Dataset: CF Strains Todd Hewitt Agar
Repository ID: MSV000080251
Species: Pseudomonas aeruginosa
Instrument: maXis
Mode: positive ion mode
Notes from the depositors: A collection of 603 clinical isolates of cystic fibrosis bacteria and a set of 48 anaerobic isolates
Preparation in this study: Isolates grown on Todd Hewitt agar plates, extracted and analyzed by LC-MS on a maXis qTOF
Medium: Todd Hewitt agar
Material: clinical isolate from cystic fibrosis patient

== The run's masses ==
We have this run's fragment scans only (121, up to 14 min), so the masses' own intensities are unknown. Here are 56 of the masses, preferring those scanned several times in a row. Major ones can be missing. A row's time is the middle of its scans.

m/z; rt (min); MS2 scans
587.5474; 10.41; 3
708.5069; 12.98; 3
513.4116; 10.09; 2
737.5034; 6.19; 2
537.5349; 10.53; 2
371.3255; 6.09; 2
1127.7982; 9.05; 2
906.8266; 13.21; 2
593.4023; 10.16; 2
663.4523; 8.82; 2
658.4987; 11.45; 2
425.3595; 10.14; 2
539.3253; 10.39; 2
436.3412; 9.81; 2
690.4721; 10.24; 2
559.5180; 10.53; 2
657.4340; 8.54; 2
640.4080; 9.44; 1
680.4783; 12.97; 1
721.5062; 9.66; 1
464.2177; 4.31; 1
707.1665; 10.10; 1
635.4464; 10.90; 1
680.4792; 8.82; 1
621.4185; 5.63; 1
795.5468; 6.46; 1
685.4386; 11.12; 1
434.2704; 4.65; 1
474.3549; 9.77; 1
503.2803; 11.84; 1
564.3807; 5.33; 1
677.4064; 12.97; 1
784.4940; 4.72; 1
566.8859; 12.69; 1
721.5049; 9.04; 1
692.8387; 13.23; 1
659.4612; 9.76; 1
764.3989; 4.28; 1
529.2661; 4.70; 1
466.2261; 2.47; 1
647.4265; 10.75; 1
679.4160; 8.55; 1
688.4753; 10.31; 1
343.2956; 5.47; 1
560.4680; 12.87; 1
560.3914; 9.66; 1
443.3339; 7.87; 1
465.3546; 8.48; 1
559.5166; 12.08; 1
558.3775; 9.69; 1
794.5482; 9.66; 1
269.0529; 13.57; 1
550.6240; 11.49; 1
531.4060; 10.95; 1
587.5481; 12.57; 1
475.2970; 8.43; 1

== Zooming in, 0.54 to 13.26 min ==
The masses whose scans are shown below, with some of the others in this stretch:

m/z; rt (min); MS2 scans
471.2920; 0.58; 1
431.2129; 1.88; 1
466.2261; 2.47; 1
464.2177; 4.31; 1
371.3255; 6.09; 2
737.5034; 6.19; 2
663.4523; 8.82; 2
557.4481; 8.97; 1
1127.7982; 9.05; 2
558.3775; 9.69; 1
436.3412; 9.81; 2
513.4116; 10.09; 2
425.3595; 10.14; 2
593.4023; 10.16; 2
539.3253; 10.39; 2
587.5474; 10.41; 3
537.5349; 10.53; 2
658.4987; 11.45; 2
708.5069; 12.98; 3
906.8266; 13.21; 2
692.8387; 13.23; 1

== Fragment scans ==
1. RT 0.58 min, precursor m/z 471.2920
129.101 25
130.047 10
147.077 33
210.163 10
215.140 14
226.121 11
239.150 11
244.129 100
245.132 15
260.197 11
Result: Likely formula C21H38N6O6 ([M+H]+, ion C21H39N6O6+). This scan alone may not settle the call.
Peaks: m/z 129.101 C6H13N2O+; m/z 147.077 C5H11N2O3+; m/z 215.140 C10H19N2O3+; m/z 226.121 C15H16NO+; m/z 244.129 C10H18N3O4+; m/z 260.197 C12H26N3O3+
Candidates for C21H38N6O6 [M+H]+, with the chance of each: CC(C)C(NC(=O)C(N)CCCCN)C(=O)N1CCCC1C(=O)NC(CCC(N)=O)C(=O)O (in silico) (14%); something else (86%)

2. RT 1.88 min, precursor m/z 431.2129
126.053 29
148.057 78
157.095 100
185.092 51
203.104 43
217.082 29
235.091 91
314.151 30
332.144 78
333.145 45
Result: Ion formula probably C18H31N4O8+. This spectrum alone may not be enough to confirm it.
Peaks: m/z 185.092 C8H13N2O3+; m/z 203.104 C8H15N2O4+; m/z 217.082 C8H13N2O5+; m/z 235.091 C8H15N2O6+ (loss of C10H16N2O2); m/z 314.151 C17H20N3O3+; m/z 332.144 C13H22N3O7+ (loss of C5H9NO); m/z 333.145 C17H21N2O5+

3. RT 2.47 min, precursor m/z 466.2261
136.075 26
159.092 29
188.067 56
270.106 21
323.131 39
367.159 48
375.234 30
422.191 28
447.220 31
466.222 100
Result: No formula scored well. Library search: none.

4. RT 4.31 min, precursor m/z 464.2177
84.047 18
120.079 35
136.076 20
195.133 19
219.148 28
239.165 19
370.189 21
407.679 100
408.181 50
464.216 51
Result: Small ions: 136.076 C8H10NO+. Commonly read as 136.076 (tyrosine immonium), though other structures fit. No formula scored well. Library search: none.

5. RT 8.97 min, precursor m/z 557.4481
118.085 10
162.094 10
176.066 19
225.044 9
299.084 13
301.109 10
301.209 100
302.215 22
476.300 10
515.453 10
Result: Ion formula probably C31H61N2O6+. This scan alone may not settle the call.
Peaks: m/z 118.085 C5H12NO2+; m/z 301.209 C15H29N2O4+

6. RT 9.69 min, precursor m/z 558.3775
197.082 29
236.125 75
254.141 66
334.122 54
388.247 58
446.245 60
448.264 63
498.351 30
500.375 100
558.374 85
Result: No formula scored well. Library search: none.

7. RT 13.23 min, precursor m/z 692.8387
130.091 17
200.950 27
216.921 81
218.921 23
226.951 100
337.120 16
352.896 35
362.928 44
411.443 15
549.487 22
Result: No formula scored well. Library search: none.

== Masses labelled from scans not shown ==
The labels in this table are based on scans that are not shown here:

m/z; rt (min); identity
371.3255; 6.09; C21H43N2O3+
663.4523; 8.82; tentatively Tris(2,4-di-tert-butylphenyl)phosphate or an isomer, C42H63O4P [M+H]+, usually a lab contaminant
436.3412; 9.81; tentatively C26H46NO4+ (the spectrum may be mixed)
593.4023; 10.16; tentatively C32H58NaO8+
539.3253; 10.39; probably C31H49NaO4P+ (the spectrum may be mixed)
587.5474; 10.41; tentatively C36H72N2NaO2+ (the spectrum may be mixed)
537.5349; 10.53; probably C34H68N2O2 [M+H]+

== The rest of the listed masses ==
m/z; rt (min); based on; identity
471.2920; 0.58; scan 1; probably C21H38N6O6 [M+H]+
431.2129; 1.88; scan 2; tentatively C18H31N4O8+
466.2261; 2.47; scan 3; unknown
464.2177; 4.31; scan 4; unknown
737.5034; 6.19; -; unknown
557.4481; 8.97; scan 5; tentatively C31H61N2O6+
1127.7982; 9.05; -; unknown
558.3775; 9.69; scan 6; unknown
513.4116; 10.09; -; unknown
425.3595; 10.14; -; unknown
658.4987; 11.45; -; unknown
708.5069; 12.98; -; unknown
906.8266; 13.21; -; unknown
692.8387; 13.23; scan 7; unknown